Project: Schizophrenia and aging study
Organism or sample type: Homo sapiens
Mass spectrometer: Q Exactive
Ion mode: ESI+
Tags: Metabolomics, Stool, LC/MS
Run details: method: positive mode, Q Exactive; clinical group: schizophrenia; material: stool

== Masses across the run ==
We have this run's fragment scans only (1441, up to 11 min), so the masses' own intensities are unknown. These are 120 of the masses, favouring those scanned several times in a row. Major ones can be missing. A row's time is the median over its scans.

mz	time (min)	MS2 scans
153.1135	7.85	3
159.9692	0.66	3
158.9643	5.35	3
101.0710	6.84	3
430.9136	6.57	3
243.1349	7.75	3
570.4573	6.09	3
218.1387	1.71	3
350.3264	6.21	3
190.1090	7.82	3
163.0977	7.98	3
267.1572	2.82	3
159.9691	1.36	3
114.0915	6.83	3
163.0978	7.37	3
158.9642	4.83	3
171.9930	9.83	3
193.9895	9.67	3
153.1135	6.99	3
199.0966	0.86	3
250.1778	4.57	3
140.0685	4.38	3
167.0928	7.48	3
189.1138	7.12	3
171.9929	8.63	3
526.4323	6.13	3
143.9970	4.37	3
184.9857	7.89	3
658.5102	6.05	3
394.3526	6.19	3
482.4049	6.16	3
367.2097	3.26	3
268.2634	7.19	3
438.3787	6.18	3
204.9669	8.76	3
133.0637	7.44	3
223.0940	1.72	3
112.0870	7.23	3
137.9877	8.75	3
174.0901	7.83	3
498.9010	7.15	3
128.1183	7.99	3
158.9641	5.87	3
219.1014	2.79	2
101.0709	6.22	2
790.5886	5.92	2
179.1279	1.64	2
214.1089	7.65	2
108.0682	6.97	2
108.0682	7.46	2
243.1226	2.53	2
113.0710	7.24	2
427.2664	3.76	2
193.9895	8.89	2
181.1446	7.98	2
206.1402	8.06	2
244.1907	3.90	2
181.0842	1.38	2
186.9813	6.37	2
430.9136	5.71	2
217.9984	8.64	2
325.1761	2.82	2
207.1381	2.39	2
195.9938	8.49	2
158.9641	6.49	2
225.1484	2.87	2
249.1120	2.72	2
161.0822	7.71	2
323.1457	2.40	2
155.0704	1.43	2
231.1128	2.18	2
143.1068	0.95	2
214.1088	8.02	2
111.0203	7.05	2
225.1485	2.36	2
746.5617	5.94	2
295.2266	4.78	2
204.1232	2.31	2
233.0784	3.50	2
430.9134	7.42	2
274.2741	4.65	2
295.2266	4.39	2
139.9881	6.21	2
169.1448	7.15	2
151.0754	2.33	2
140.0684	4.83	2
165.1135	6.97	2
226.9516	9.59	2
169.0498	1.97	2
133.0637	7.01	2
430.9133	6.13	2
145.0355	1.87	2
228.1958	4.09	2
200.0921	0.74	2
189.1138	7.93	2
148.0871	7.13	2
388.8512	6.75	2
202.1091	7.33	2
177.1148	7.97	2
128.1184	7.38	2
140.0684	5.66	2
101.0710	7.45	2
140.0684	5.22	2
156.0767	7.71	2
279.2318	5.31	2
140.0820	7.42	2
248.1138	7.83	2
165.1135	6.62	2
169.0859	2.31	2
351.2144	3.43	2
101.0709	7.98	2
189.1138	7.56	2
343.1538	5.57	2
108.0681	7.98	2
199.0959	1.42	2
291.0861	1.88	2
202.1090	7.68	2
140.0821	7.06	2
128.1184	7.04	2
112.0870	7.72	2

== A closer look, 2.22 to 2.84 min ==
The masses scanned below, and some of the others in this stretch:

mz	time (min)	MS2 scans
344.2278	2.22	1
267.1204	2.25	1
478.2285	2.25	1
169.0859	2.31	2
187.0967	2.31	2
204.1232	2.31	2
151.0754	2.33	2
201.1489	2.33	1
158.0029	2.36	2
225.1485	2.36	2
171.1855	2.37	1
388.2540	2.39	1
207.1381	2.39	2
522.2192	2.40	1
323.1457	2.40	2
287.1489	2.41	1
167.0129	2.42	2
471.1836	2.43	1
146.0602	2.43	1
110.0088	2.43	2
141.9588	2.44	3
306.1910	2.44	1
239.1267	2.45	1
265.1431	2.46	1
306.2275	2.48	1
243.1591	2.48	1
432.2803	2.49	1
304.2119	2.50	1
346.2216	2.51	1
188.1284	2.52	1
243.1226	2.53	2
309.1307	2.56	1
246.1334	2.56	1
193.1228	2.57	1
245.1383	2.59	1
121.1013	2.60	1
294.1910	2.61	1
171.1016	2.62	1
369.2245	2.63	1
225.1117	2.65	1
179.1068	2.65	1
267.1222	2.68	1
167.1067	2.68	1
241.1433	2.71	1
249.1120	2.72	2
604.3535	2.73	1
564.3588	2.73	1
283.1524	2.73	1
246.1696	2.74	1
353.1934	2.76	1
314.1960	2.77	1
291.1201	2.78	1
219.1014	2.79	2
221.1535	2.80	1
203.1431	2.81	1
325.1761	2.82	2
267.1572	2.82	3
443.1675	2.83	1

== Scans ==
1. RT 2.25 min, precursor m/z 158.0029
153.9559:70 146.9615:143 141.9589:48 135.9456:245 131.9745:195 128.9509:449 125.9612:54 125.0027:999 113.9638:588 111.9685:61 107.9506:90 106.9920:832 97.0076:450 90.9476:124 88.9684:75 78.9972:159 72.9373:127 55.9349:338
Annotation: Probably not a sample metabolite as such: iron adduct ion, FeC5H10O2+. A better scan would help confirm this. Confidence 0.95.

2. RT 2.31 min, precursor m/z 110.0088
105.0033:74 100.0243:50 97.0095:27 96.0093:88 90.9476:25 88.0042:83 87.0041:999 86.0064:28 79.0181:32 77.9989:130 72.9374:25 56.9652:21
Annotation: Probably not a sample metabolite as such: magnesium adduct ion, MgC3H4NO2+. Confidence 0.94.

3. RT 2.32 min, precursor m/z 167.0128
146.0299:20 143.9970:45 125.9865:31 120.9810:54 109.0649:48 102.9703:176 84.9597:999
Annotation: Likely inorganic or metal-containing ion. Confidence 0.80.

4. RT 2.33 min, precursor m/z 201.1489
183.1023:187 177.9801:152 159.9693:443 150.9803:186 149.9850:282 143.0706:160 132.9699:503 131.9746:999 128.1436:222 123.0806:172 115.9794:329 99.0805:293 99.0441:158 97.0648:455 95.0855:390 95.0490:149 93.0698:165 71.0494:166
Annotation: Likely formula C11H20O3 ([M+H]+, ion C11H21O3+). Some main peaks are unassigned, so the spectrum may be mixed.

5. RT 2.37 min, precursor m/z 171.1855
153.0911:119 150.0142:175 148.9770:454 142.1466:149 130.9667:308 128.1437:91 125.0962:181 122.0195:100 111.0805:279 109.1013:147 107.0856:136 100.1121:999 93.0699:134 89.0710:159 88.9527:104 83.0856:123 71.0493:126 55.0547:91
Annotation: Likely formula C10H22N2 ([M+H]+, ion C10H23N2+). Some main peaks are unassigned, so the spectrum may be mixed.

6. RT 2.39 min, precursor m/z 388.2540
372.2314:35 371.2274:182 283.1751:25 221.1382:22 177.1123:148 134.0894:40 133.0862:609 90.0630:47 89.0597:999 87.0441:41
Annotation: Likely Octaethylene glycol, OCCOCCOCCOCCOCCOCCOCCOCCO (C16H34O9, [M+NH4]+). Confidence 0.90. Likely class: Organooxygen compounds.
Structure candidates for C16H34O9 [M+NH4]+, most likely first: Octaethylene glycol, OCCOCCOCCOCCOCCOCCOCCOCCO, p=90%; something else, p=10%
Fragment ions: 87.0441: C4H7O2+; 89.0597: C4H9O2+ from *CCOCCO; 133.0862: C6H13O3+ from *CCOCCOCCO; 177.1123: C8H17O4+ from *CCOCCOCCOCCO; 371.2274: C16H35O9+ (NH3 lost)

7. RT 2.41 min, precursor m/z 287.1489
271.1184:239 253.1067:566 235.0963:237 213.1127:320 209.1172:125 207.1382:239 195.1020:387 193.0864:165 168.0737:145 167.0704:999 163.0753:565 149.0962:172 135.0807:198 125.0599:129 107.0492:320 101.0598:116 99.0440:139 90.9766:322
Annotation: Likely formula C14H22O6 ([M+H]+, ion C14H23O6+). Confidence 0.78.
Fragment ions: 99.0440: C5H7O2+; 101.0598: C5H9O2+; 107.0492: C7H7O+; 125.0599: C7H9O2+; 135.0807: C9H11O+; 149.0962: C10H13O+; 167.0704: C9H11O3+; 193.0864: C11H13O3+; 195.1020: C11H15O3+ (C3H8O3 lost); 207.1382: C13H19O2+ (CH4O4 lost); 209.1172: C12H17O3+ (C2H6O3 lost); 213.1127: C11H17O4+ (C3H6O2 lost); 235.0963: C13H15O4+; 253.1067: C13H17O5+; 271.1184: C13H19O6+ (CH4 lost)

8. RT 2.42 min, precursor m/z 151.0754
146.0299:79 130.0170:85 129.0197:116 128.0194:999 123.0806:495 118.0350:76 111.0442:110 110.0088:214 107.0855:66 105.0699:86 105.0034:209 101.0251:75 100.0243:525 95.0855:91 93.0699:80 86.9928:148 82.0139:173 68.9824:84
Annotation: Composition C9H11O2+; not identified further. Some main peaks are unassigned, so the spectrum may be mixed.

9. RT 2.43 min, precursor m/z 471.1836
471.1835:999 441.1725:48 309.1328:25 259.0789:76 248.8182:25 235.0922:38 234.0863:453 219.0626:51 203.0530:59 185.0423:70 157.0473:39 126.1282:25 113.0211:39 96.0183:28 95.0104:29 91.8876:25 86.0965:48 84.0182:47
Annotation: Mass differences fit CH2O to 441.1725. Fragments with one fitting formula: 126.1282 C8H16N+, 86.0965 C5H12N+. No formula scored well. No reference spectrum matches.

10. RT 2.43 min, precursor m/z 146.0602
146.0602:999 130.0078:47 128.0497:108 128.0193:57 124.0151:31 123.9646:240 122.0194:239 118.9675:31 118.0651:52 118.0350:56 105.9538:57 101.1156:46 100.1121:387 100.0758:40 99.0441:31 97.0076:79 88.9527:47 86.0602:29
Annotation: Composition C9H8NO+; not identified further. A better scan would help confirm this.

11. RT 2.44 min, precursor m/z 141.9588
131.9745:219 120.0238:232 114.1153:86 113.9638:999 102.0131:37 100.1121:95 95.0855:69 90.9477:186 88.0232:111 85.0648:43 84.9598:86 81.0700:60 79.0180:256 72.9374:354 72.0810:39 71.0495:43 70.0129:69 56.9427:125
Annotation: Probably not a sample metabolite as such: iron adduct ion, FeC3H4NO2+. Confidence 0.97.

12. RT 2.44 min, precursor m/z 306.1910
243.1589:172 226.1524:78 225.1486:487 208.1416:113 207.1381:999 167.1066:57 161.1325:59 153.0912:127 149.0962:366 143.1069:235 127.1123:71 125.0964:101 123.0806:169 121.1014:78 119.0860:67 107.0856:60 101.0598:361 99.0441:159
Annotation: Likely formula C14H24O6 ([M+NH4]+, ion C14H28NO6+). Confidence 0.88.
Fragment ions: 99.0441: C5H7O2+; 101.0598: C5H9O2+; 107.0856: C8H11+; 119.0860: C9H11+; 121.1014: C9H13+; 123.0806: C8H11O+; 125.0964: C8H13O+; 127.1123: C8H15O+; 143.1069: C8H15O2+; 149.0962: C10H13O+; 153.0912: C9H13O2+; 161.1325: C12H17+; 167.1066: C10H15O2+; 207.1381: C13H19O2+; 225.1486: C13H21O3+; 243.1589: C13H23O4+ (CH5NO2 lost)

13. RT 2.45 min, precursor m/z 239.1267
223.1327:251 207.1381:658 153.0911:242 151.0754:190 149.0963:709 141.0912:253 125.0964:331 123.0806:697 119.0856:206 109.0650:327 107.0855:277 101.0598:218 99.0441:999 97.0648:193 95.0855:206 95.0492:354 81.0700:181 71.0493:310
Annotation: Ion formula probably C13H19O4+. Confidence 0.58.
Fragment ions: 71.0493: C4H7O+; 81.0700: C6H9+; 95.0492: C6H7O+; 95.0855: C7H11+; 97.0648: C6H9O+; 99.0441: C5H7O2+; 101.0598: C5H9O2+; 107.0855: C8H11+; 109.0650: C7H9O+; 119.0856: C9H11+; 123.0806: C8H11O+; 125.0964: C8H13O+; 141.0912: C8H13O2+ (C5H6O2 lost); 149.0963: C10H13O+ (C3H6O3 lost); 151.0754: C9H11O2+ (C4H8O2 lost); 153.0911: C9H13O2+ (C4H6O2 lost)

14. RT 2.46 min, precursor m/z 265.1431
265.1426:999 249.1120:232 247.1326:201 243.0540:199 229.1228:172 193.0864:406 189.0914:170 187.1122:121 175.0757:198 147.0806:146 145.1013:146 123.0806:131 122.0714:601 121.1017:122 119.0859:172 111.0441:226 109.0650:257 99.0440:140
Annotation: Ion formula probably C15H21O4+. Confidence 0.68.
Structure candidates for C15H20O4 [M+H]+, most likely first: 6-hydroxy-4-oxopseudoguai-2(3)-en-12,8-olide, CC1CC2OC(=O)C(C)C2C(O)C2(C)C(=O)C=CC12, p=6%; CC1=C2CC3OC3(C)CCC3OC3(C)CC2OC1=O, p=4%; CC(=O)C(C)=CCC1C(C=C(C)C=O)OC(=O)C1C, p=3%; something else, p=87%
Fragment ions: 99.0440: C5H7O2+; 109.0650: C7H9O+; 111.0441: C6H7O2+; 119.0859: C9H11+; 121.1017: C9H13+; 123.0806: C8H11O+; 145.1013: C11H13+; 147.0806: C10H11O+; 175.0757: C11H11O2+ (C4H10O2 lost); 187.1122: C13H15O+ (C2H6O3 lost); 189.0914: C12H13O2+ (C3H8O2 lost); 193.0864: C11H13O3+ (C4H8O lost); 229.1228: C15H17O2+ (2 H2O lost); 247.1326: C15H19O3+ (H2O lost); 249.1120: C14H17O4+ (CH4 lost); 265.1426: C15H21O4+ precursor

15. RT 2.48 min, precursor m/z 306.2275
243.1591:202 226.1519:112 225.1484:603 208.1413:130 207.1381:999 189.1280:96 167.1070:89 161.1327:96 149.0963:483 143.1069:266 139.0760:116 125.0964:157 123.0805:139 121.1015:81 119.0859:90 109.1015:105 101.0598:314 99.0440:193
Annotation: Likely formula C15H28O5 ([M+NH4]+, ion C15H32NO5+). Confidence 0.87.
Fragment ions: 99.0440: C5H7O2+; 101.0598: C5H9O2+; 109.1015: C8H13+; 119.0859: C9H11+; 121.1015: C9H13+; 123.0805: C8H11O+; 125.0964: C8H13O+; 139.0760: C8H11O2+; 143.1069: C8H15O2+; 149.0963: C10H13O+; 161.1327: C12H17+; 167.1070: C10H15O2+; 189.1280: C13H17O+; 207.1381: C13H19O2+; 225.1484: C13H21O3+; 243.1591: C13H23O4+

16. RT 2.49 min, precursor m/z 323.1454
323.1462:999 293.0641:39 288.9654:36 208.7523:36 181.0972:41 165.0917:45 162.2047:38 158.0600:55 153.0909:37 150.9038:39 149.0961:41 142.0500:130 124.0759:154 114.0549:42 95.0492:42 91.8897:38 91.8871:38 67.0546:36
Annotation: Ion formula probably C15H24NaO6+. A better scan would help confirm this.

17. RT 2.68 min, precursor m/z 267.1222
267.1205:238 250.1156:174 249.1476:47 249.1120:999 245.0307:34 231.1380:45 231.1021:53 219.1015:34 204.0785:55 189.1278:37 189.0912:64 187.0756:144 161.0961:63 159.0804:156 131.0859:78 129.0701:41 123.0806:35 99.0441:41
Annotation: Likely formula C14H18O5 ([M+H]+, ion C14H19O5+). Confidence 0.93.
Fragment ions: 99.0441: C5H7O2+; 129.0701: C10H9+; 131.0859: C10H11+; 159.0804: C11H11O+; 161.0961: C11H13O+; 187.0756: C12H11O2+; 189.0912: C12H13O2+ (C2H6O3 lost); 231.1021: C14H15O3+ (2 H2O lost); 249.1120: C14H17O4+ (H2O lost); 267.1205: C14H19O5+ precursor

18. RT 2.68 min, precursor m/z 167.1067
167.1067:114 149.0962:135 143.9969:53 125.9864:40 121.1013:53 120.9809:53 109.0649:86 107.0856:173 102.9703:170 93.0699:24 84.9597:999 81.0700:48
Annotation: Likely formula C10H14O2 ([M+H]+, ion C10H15O2+). Some main peaks are unassigned, so the spectrum may be mixed.

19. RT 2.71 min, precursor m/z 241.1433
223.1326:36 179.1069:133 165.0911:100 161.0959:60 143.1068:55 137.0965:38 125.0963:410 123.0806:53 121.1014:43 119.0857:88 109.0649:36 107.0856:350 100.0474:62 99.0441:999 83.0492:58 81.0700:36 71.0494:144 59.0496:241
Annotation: Likely formula C13H20O4 ([M+H]+, ion C13H21O4+). Confidence 0.86.
Structure candidates for C13H20O4 [M+H]+, most likely first: 6,6-dimethylundecane-2,5,7,10-tetrone, CC(=O)CCC(=O)C(C)(C)C(=O)CCC(C)=O (in silico), p=13%; tridecane-2,5,9,12-tetrone, CC(=O)CCC(=O)CCCC(=O)CCC(C)=O, p=8%; CC12CCC3(OO1)C(C)(C)CCC(=O)C3(C)O2, p=3%; something else, p=76%
Fragment ions: 59.0496: C3H7O+; 71.0494: C4H7O+; 83.0492: C5H7O+; 99.0441: C5H7O2+; 107.0856: C8H11+; 119.0857: C9H11+; 121.1014: C9H13+; 123.0806: C8H11O+; 125.0963: C8H13O+; 143.1068: C8H15O2+ (C5H6O2 lost); 161.0959: C11H13O+; 165.0911: C10H13O2+ (C3H8O2 lost); 179.1069: C11H15O2+ (C2H6O2 lost)

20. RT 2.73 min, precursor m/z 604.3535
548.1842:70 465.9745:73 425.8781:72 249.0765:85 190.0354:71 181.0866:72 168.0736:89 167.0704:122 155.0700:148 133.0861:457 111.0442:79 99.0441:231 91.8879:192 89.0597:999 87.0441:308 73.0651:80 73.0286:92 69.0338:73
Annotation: Likely formula C26H50O14 ([M+NH4]+, ion C26H54NO14+). Confidence 0.87.
Structure candidates for C26H50O14 [M+NH4]+, most likely first: OCCOCCOCCOCCOCCOC1COC2C(OCCOCCOCCOCCOCCO)COC12 (in silico), p=11%; OCCOCCOCCOCCOCCOCCOC1COC2C(OCCOCCOCCOCCO)COC12 (in silico), p=4%; something else, p=85%
Fragment ions: 69.0338: C4H5O+; 73.0286: C3H5O2+; 73.0651: C4H9O+; 87.0441: C4H7O2+; 89.0597: C4H9O2+; 99.0441: C5H7O2+; 111.0442: C6H7O2+; 133.0861: C6H13O3+; 155.0700: C8H11O3+; 167.0704: C9H11O3+; 181.0866: C10H13O3+; 190.0354: C6H8NO6+; 249.0765: C13H13O5+

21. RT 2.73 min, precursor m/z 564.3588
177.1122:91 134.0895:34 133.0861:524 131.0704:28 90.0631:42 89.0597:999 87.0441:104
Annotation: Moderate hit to dodecaethylene glycol, OCCOCCOCCOCCOCCOCCOCCOCCOCCOCCOCCOCCO; C24H50O13 as [M+NH4]+. The formula is firmer than the structure. Belongs to Organic oxygen compounds / Organooxygen compounds.
Fragment ions: 87.0441: C4H7O2+; 89.0597: C4H9O2+; 131.0704: C6H11O3+; 133.0861: C6H13O3+; 177.1122: C8H17O4+

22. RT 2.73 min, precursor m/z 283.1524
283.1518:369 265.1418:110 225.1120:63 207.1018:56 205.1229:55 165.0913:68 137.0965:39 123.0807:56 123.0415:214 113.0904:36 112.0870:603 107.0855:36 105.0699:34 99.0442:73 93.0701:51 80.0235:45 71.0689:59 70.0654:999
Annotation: Mass differences fit H2O to 265.1418. Fragments with one fitting formula: 165.0913 C10H13O2+, 123.0807 C8H11O+, 112.0870 C5H10N3+, 99.0442 C5H7O2+, 93.0701 C7H9+, 70.0654 C4H8N+. Possible markers: 70.0654 (proline immonium). No formula scored well. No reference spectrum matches.

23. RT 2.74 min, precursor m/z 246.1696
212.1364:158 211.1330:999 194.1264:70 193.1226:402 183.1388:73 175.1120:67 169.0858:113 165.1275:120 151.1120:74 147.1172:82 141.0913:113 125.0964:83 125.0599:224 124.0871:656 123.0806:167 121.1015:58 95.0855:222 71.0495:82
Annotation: Likely formula C12H20O4 ([M+NH4]+, ion C12H24NO4+). Confidence 0.99.
Fragment ions: 71.0495: C4H7O+; 95.0855: C7H11+; 121.1015: C9H13+; 123.0806: C8H11O+; 125.0599: C7H9O2+; 125.0964: C8H13O+; 141.0913: C8H13O2+; 147.1172: C11H15+; 151.1120: C10H15O+; 165.1275: C11H17O+; 169.0858: C9H13O3+; 175.1120: C12H15O+; 183.1388: C11H19O2+ (CH5NO2 lost); 193.1226: C12H17O2+ (2 H2O + NH3 lost); 211.1330: C12H19O3+ (H2O + NH3 lost)

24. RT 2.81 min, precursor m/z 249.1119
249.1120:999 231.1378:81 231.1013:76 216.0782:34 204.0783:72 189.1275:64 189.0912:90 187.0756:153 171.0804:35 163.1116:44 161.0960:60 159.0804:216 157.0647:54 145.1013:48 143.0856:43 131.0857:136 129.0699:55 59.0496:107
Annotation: Comes out with scan 17, and together they fit one molecule, C14H18O5, as [M+H]+ there and [M+H-H2O]+ here. So this ion is probably C14H17O4+.
Fragment ions: 59.0496: C3H7O+; 129.0699: C10H9+; 131.0857: C10H11+; 143.0856: C11H11+; 145.1013: C11H13+; 157.0647: C11H9O+ (C3H8O3 lost); 159.0804: C11H11O+ (C3H6O3 lost); 161.0960: C11H13O+ (C3H4O3 lost); 163.1116: C11H15O+ (C3H2O3 lost); 171.0804: C12H11O+ (C2H6O3 lost); 187.0756: C12H11O2+ (C2H6O2 lost); 189.0912: C12H13O2+ (C2H4O2 lost); 204.0783: C12H12O3+•; 216.0782: C13H12O3+•; 231.1013: C14H15O3+ (H2O lost); 249.1120: C14H17O4+ precursor

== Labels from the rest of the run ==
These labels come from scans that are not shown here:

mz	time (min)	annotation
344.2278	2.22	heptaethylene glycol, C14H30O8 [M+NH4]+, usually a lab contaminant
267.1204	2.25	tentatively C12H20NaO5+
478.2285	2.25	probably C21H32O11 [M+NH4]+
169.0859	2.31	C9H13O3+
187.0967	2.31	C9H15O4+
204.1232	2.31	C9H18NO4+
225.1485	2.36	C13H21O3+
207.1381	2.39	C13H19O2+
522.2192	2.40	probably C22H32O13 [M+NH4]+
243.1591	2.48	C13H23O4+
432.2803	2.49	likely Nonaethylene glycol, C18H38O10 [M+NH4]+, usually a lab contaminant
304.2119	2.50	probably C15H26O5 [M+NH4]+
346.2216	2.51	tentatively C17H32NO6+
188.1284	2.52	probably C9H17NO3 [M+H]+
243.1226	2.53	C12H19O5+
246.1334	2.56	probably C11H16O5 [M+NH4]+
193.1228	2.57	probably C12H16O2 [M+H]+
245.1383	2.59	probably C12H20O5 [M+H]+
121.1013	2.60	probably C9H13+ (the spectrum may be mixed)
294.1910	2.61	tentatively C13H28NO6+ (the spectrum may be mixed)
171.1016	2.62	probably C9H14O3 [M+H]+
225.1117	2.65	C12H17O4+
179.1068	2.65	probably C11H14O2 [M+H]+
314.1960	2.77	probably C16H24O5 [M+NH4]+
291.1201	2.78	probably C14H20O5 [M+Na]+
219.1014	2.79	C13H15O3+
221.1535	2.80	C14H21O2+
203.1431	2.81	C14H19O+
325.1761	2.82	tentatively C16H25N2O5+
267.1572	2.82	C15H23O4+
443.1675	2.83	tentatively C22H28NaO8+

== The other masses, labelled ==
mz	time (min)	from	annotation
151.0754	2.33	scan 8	probably C9H11O2+ (the spectrum may be mixed)
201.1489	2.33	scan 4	probably C11H20O3 [M+H]+ (the spectrum may be mixed)
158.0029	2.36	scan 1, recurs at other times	probably an iron adduct ion (perhaps background, or a peak's tail)
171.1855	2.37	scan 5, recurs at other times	probably C10H22N2 [M+H]+ (the spectrum may be mixed) (perhaps background, or a peak's tail)
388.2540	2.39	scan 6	likely Octaethylene glycol, C16H34O9 [M+NH4]+, usually a lab contaminant
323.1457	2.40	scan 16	tentatively C15H24NaO6+
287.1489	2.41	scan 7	probably C14H22O6 [M+H]+
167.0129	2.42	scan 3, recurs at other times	probably an inorganic or metal-containing ion (perhaps background, or a peak's tail)
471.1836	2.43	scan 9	no label
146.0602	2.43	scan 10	probably C9H8NO+
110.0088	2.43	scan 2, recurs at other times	probably a magnesium adduct ion (perhaps background, or a peak's tail)
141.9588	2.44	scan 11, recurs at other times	probably an iron adduct ion (perhaps background, or a peak's tail)
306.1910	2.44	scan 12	probably C14H24O6 [M+NH4]+
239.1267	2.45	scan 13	tentatively C13H19O4+
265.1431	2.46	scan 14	tentatively C15H21O4+
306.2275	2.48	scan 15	probably C15H28O5 [M+NH4]+
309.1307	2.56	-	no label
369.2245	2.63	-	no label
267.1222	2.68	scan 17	probably C14H18O5 [M+H]+
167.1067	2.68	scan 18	probably C10H14O2 [M+H]+ (the spectrum may be mixed)
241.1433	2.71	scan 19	probably C13H20O4 [M+H]+
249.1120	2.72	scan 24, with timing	probably [M+H-H2O]+ of the molecule that gives 267.1222 (C14H18O5)
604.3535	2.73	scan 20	probably C26H50O14 [M+NH4]+
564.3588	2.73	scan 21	tentatively dodecaethylene glycol or an isomer, C24H50O13 [M+NH4]+, usually a lab contaminant
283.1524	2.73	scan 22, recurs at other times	no label (perhaps background, or a peak's tail)
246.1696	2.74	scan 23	probably C12H20O4 [M+NH4]+
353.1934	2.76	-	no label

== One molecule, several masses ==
- At 2.68 min, 2 masses probably come from one molecule, C14H18O5: 267.1222 [M+H]+ and 249.1120 [M+H-H2O]+.